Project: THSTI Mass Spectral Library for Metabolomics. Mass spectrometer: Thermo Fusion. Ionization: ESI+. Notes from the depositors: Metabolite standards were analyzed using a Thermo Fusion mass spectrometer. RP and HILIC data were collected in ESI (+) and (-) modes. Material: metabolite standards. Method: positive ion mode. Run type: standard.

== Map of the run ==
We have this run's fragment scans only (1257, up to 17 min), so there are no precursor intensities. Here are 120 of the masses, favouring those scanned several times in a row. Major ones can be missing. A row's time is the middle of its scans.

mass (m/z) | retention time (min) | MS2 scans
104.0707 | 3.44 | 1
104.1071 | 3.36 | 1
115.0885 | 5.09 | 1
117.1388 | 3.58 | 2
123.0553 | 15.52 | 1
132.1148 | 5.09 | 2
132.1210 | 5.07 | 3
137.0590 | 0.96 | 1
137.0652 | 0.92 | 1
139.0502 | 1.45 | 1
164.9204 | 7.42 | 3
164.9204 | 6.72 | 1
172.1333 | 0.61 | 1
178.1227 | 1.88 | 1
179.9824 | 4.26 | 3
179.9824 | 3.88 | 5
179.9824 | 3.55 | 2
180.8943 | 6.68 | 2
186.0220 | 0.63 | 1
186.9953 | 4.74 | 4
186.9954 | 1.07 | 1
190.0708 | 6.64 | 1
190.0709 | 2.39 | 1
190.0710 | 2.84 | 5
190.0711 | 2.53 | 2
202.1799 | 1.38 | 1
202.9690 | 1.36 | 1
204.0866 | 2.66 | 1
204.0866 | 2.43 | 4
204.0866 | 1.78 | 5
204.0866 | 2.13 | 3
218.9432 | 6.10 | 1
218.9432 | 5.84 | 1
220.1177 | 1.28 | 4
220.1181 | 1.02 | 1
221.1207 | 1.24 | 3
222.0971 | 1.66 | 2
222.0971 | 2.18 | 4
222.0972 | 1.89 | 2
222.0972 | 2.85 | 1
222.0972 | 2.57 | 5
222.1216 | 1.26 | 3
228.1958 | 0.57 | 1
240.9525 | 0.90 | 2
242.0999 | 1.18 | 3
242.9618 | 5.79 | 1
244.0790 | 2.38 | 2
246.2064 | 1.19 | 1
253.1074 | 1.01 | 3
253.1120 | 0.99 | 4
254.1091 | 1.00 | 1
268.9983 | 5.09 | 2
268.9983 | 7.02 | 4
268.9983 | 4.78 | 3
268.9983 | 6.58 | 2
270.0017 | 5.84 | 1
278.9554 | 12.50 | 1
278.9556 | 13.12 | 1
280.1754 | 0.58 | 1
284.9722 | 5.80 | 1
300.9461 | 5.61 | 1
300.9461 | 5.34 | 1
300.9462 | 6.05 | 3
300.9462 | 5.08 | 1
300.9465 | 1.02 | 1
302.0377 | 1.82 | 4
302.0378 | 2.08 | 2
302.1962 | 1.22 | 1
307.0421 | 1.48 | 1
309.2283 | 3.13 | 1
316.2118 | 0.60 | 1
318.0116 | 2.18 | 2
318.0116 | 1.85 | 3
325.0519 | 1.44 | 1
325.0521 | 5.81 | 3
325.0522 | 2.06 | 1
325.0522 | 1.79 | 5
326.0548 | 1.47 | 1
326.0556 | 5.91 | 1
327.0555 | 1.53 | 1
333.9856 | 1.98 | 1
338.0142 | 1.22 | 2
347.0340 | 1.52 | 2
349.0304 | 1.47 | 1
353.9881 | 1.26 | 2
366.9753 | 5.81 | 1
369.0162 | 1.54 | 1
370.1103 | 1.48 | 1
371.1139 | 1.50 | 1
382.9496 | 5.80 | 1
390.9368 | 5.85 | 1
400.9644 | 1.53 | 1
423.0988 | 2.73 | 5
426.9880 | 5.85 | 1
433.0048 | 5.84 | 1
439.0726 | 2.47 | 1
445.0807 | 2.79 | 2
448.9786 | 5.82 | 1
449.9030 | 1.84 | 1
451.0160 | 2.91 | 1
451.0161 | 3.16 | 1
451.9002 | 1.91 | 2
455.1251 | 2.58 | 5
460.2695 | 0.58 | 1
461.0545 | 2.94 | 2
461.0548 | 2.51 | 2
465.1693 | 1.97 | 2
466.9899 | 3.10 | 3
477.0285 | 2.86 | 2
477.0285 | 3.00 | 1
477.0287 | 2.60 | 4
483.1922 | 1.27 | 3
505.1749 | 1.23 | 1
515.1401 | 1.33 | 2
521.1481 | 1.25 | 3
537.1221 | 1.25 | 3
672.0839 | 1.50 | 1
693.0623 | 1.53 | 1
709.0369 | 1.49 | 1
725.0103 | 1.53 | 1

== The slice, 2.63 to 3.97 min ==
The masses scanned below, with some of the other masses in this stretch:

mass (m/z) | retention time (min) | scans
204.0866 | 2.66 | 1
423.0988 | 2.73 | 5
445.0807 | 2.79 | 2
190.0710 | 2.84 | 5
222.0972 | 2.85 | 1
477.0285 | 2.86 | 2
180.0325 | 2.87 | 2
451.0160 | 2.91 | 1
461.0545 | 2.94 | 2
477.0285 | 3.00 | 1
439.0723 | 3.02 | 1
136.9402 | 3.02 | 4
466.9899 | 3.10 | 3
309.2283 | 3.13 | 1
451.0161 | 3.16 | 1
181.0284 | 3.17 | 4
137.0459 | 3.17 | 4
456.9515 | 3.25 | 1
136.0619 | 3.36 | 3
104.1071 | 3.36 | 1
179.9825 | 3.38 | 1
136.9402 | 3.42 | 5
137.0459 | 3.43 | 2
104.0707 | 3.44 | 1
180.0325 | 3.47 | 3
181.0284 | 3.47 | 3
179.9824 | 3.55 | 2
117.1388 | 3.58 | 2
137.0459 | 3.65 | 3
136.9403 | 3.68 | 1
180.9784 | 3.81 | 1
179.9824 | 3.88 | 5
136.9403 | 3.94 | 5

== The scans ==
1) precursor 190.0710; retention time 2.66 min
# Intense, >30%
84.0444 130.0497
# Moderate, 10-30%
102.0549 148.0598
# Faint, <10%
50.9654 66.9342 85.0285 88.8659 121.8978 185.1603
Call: N-acetyl-dl-glutamic acid, C7H11NO5, [M+H]+, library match (level 2). SMILES CC(=O)NC(CCC(=O)O)C(=O)O. Belongs to Carboxylic acids and derivatives.
Assigned peaks:
- 84.0444 C4H6NO+
- 85.0285 C4H5O2+
- 102.0549 C4H8NO2+
- 130.0497 C5H8NO3+ (*CC(NC(C)=O)C(=O)O)
- 148.0598 C5H10NO4+

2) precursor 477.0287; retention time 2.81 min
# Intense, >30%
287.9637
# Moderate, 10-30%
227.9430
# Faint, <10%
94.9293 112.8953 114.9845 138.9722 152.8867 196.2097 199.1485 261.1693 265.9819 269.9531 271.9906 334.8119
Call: Reads as inorganic or metal-containing ion.

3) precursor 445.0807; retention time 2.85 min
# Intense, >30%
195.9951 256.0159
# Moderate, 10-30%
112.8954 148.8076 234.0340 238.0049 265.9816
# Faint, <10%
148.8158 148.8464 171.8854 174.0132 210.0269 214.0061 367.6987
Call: Ranked ion formulas (unconfirmed): C16H23ClN2NaO7S+ 0.09. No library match.

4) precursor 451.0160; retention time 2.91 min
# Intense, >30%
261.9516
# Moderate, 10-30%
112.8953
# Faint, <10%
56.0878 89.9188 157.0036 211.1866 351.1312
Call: Reads as inorganic or metal-containing ion.

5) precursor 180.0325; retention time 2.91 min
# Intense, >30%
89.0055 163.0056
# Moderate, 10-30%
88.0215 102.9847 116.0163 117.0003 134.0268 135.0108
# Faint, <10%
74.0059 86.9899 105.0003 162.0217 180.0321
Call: Neutral formula C5H9NO4S ([M+H]+); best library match S-carboxymethyl-l-cysteine, SMILES NC(CSCC(=O)O)C(=O)O. (Carboxylic acids and derivatives).
Assigned peaks:
- 74.0059 C2H4NS+
- 86.9899 C3H3OS+
- 88.0215 C3H6NS+
- 89.0055 C3H5OS+
- 102.9847 C3H3O2S+
- 105.0003 C3H5O2S+
- 116.0163 C4H6NOS+
- 117.0003 C4H5O2S+
- 134.0268 C4H8NO2S+
- 135.0108 C4H7O3S+
- 162.0217 C5H8NO3S+
- 163.0056 C5H7O4S+
- 180.0321 C5H10NO4S+ precursor

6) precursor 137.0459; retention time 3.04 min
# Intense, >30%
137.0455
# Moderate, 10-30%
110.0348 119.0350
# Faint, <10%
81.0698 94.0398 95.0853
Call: Tentatively Hypoxanthine, Oc1ncnc2nc[nH]c12 (C5H4N4O, [M+H]+). Likely class: Imidazopyrimidines.
Assigned peaks:
- 94.0398 C4H4N3+
- 110.0348 C4H4N3O+
- 119.0350 C5H3N4+
- 137.0455 C5H5N4O+ precursor
Candidates for C5H4N4O [M+H]+, with the chance of each:
- Hypoxanthine, Oc1ncnc2nc[nH]c12, p=68%
- Allopurinol, Oc1ncnc2n[nH]cc12, p=7%
- something else, p=25%

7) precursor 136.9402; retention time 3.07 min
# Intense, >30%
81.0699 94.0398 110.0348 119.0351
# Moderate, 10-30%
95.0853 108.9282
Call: No confident formula. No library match.

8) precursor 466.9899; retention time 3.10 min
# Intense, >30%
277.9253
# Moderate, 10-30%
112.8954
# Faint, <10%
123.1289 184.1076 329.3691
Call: Reads as inorganic or metal-containing ion.

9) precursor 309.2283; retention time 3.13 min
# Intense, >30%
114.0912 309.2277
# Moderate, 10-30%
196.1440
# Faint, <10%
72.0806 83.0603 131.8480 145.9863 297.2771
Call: Best ion formula, uncertain: C16H29N4O2+.
Assigned peaks:
- 72.0806 C4H10N+
- 83.0603 C4H7N2+
- 114.0912 C6H12NO+
- 196.1440 C10H18N3O+
- 309.2277 C16H29N4O2+ precursor

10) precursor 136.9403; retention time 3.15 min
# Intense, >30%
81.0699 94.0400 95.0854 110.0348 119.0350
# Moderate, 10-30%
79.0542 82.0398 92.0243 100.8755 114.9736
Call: No confident formula. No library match.

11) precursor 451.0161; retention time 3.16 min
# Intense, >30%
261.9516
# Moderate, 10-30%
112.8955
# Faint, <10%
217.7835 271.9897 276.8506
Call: Reads as inorganic or metal-containing ion.

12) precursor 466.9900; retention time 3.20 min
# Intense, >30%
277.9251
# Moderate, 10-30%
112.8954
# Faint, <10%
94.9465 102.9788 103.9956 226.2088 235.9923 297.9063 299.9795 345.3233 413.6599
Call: Reads as inorganic or metal-containing ion.

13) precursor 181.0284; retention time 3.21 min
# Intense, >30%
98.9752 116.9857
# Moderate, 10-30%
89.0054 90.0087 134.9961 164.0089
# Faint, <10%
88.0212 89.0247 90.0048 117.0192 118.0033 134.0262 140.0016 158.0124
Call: Reads as calcium adduct ion (CaC6H9N2O2+).

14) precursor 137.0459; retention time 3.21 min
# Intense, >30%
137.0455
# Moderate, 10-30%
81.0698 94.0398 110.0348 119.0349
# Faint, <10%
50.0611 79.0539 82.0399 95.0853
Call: Tentatively Hypoxanthine, Oc1ncnc2nc[nH]c12 (C5H4N4O, [M+H]+). Likely class: Imidazopyrimidines.
Assigned peaks:
- 82.0399 C3H4N3+
- 94.0398 C4H4N3+
- 110.0348 C4H4N3O+
- 119.0349 C5H3N4+
- 137.0455 C5H5N4O+ precursor
Candidates for C5H4N4O [M+H]+, with the chance of each:
- Hypoxanthine, Oc1ncnc2nc[nH]c12, p=67%
- Allopurinol, Oc1ncnc2n[nH]cc12, p=7%
- something else, p=26%

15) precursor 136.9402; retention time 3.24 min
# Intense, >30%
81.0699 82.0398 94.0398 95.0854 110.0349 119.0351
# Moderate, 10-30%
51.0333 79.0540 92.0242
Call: No confident formula. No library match.

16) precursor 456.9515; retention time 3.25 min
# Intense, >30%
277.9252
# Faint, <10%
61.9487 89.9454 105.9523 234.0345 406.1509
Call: Reads as inorganic or metal-containing ion.

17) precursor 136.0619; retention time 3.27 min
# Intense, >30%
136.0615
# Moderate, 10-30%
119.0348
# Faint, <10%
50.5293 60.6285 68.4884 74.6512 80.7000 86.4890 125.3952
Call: Composition C5H6N5+; not identified further. A better scan would help confirm this.

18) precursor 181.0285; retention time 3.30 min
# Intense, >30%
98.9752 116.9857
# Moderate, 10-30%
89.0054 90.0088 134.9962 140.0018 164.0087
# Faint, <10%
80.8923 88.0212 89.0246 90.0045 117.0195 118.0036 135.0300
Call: Reads as calcium adduct ion (CaC6H9N2O2+).

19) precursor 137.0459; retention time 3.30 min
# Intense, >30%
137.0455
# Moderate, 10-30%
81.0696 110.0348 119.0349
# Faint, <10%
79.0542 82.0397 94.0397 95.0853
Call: Tentatively Hypoxanthine, Oc1ncnc2nc[nH]c12 (C5H4N4O, [M+H]+). Likely class: Imidazopyrimidines.
Assigned peaks:
- 82.0397 C3H4N3+
- 94.0397 C4H4N3+
- 110.0348 C4H4N3O+
- 119.0349 C5H3N4+
- 137.0455 C5H5N4O+ precursor
Candidates for C5H4N4O [M+H]+, with the chance of each:
- Hypoxanthine, Oc1ncnc2nc[nH]c12, p=68%
- Allopurinol, Oc1ncnc2n[nH]cc12, p=7%
- something else, p=25%

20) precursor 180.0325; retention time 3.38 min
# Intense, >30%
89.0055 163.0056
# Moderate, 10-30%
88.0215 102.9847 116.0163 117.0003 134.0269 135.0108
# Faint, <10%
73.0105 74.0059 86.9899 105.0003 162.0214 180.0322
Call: Putatively S-carboxymethyl-l-cysteine (C5H9NO4S, [M+H]+): NC(CSCC(=O)O)C(=O)O. Compound class: Carboxylic acids and derivatives.
Assigned peaks:
- 73.0105 C3H5S+
- 74.0059 C2H4NS+
- 86.9899 C3H3OS+
- 88.0215 C3H6NS+
- 89.0055 C3H5OS+
- 102.9847 C3H3O2S+
- 105.0003 C3H5O2S+
- 116.0163 C4H6NOS+
- 117.0003 C4H5O2S+
- 134.0269 C4H8NO2S+
- 135.0108 C4H7O3S+
- 162.0214 C5H8NO3S+
- 163.0056 C5H7O4S+
- 180.0322 C5H10NO4S+ precursor

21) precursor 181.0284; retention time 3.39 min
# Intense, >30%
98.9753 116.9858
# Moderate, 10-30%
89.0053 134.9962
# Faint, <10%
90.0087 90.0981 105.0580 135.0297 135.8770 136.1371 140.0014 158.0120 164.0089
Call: Reads as calcium adduct ion (CaC6H9N2O2+).

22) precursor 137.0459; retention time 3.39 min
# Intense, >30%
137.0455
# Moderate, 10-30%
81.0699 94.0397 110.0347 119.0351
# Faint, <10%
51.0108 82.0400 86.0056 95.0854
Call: Tentatively Hypoxanthine, Oc1ncnc2nc[nH]c12 (C5H4N4O, [M+H]+). Likely class: Imidazopyrimidines.
Assigned peaks:
- 51.0108 C3HN+•
- 82.0400 C3H4N3+
- 94.0397 C4H4N3+
- 110.0347 C4H4N3O+
- 119.0351 C5H3N4+
- 137.0455 C5H5N4O+ precursor
Candidates for C5H4N4O [M+H]+, with the chance of each:
- Hypoxanthine, Oc1ncnc2nc[nH]c12, p=67%
- Allopurinol, Oc1ncnc2n[nH]cc12, p=7%
- something else, p=26%

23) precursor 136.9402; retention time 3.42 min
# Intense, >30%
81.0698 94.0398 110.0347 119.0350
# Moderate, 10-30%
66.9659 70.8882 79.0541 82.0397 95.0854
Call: No confident formula. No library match.

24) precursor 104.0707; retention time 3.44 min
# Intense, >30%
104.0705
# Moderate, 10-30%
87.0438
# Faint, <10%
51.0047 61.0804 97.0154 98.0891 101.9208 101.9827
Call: Composition C4H10NO2+; not identified further.

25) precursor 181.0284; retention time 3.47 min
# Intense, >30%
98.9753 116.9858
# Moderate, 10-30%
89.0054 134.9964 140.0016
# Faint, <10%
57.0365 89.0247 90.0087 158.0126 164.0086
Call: Reads as calcium adduct ion (CaC6H9N2O2+).

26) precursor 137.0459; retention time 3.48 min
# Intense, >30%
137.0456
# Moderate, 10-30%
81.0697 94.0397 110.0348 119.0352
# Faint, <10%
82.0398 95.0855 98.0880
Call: Tentatively Hypoxanthine, Oc1ncnc2nc[nH]c12 (C5H4N4O, [M+H]+). Likely class: Imidazopyrimidines.
Assigned peaks:
- 82.0398 C3H4N3+
- 94.0397 C4H4N3+
- 110.0348 C4H4N3O+
- 119.0352 C5H3N4+
- 137.0456 C5H5N4O+ precursor
Candidates for C5H4N4O [M+H]+, with the chance of each:
- Hypoxanthine, Oc1ncnc2nc[nH]c12, p=68%
- Allopurinol, Oc1ncnc2n[nH]cc12, p=7%
- something else, p=25%

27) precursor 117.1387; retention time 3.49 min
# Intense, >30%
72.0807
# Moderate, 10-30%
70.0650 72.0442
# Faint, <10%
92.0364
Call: [M+H]+ of C6H16N2, probably Tetramethylethylenediamine, CN(C)CCN(C)C. Likely class: Organonitrogen compounds.
Assigned peaks:
- 72.0807 C4H10N+
Candidates for C6H16N2 [M+H]+, with the chance of each:
- Tetramethylethylenediamine, CN(C)CCN(C)C, p=79%
- N,N'-Diethylethylenediamine, CCNCCNCC, p=4%
- something else, p=17%

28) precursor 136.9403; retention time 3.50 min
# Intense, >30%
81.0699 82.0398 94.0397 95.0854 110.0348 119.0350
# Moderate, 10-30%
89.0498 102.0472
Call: No confident formula. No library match.

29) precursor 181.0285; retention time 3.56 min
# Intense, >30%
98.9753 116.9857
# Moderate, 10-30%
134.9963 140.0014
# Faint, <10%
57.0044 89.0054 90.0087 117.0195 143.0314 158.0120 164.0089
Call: Reads as calcium adduct ion (CaC6H9N2O2+).

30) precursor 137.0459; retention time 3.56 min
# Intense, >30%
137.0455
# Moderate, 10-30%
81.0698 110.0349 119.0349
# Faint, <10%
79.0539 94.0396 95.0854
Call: Tentatively Hypoxanthine, Oc1ncnc2nc[nH]c12 (C5H4N4O, [M+H]+). Likely class: Imidazopyrimidines.
Assigned peaks:
- 94.0396 C4H4N3+
- 110.0349 C4H4N3O+
- 119.0349 C5H3N4+
- 137.0455 C5H5N4O+ precursor
Candidates for C5H4N4O [M+H]+, with the chance of each:
- Hypoxanthine, Oc1ncnc2nc[nH]c12, p=68%
- Allopurinol, Oc1ncnc2n[nH]cc12, p=7%
- something else, p=25%

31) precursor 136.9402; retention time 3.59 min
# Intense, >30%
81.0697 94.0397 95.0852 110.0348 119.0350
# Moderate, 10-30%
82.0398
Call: No confident formula. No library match.

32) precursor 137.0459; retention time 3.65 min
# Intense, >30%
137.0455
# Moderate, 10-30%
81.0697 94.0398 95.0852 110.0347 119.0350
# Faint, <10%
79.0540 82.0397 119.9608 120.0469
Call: Tentatively Hypoxanthine, Oc1ncnc2nc[nH]c12 (C5H4N4O, [M+H]+). Likely class: Imidazopyrimidines.
Assigned peaks:
- 82.0397 C3H4N3+
- 94.0398 C4H4N3+
- 110.0347 C4H4N3O+
- 119.0350 C5H3N4+
- 137.0455 C5H5N4O+ precursor
Candidates for C5H4N4O [M+H]+, with the chance of each:
- Hypoxanthine, Oc1ncnc2nc[nH]c12, p=67%
- Allopurinol, Oc1ncnc2n[nH]cc12, p=7%
- something else, p=26%

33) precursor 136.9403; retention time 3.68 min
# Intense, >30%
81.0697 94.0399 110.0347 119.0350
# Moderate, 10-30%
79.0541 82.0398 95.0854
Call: No confident formula. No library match.

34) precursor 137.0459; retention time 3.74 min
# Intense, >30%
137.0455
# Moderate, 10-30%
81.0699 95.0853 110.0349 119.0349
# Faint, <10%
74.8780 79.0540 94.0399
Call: Tentatively Hypoxanthine, Oc1ncnc2nc[nH]c12 (C5H4N4O, [M+H]+).

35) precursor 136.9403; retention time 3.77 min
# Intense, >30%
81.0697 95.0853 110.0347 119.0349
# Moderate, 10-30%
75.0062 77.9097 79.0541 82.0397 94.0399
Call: No confident formula. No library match.

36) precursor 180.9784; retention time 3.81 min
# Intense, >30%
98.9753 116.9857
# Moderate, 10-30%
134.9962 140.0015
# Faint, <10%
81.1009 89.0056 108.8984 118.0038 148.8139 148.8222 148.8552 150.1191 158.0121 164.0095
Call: Reads as inorganic or metal-containing ion.

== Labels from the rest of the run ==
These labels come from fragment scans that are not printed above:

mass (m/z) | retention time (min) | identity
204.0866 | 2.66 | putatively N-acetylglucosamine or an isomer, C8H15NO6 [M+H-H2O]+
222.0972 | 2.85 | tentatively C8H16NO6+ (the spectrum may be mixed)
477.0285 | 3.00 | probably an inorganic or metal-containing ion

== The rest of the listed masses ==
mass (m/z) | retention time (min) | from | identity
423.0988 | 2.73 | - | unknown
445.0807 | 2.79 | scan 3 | unknown
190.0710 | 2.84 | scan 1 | putatively N-acetyl-dl-glutamic acid, C7H11NO5 [M+H]+
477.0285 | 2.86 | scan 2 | probably an inorganic or metal-containing ion
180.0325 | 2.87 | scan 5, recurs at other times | putatively S-carboxymethyl-l-cysteine, C5H9NO4S [M+H]+ (perhaps background, or a peak's tail)
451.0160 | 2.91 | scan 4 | probably an inorganic or metal-containing ion
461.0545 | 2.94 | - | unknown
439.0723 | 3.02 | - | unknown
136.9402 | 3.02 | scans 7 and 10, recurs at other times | unknown (perhaps background, or a peak's tail)
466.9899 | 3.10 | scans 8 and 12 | probably an inorganic or metal-containing ion
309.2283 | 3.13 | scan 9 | tentatively C16H29N4O2+
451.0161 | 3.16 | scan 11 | probably an inorganic or metal-containing ion
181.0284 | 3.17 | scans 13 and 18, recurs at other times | probably a calcium adduct ion (perhaps background, or a peak's tail)
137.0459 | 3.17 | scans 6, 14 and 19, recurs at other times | tentatively Hypoxanthine, C5H4N4O [M+H]+ (perhaps background, or a peak's tail)
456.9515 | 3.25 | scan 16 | probably an inorganic or metal-containing ion
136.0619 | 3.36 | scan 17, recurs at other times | probably C5H6N5+ (perhaps background, or a peak's tail)
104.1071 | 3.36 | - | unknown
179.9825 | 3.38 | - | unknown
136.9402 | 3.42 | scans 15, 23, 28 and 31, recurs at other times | unknown (perhaps background, or a peak's tail)
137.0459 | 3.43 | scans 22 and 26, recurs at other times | tentatively Hypoxanthine, C5H4N4O [M+H]+ (perhaps background, or a peak's tail)
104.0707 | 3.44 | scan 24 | probably C4H10NO2+
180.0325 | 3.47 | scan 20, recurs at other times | putatively S-carboxymethyl-l-cysteine, C5H9NO4S [M+H]+ (perhaps background, or a peak's tail)
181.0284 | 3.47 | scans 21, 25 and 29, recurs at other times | probably a calcium adduct ion (perhaps background, or a peak's tail)
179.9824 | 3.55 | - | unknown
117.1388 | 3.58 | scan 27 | likely Tetramethylethylenediamine, C6H16N2 [M+H]+, usually a lab contaminant
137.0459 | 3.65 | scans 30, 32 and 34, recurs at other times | tentatively Hypoxanthine, C5H4N4O [M+H]+ (perhaps background, or a peak's tail)
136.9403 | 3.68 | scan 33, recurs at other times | unknown (perhaps background, or a peak's tail)
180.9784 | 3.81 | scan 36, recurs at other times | probably an inorganic or metal-containing ion (perhaps background, or a peak's tail)
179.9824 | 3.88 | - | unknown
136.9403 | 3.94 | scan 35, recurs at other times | unknown (perhaps background, or a peak's tail)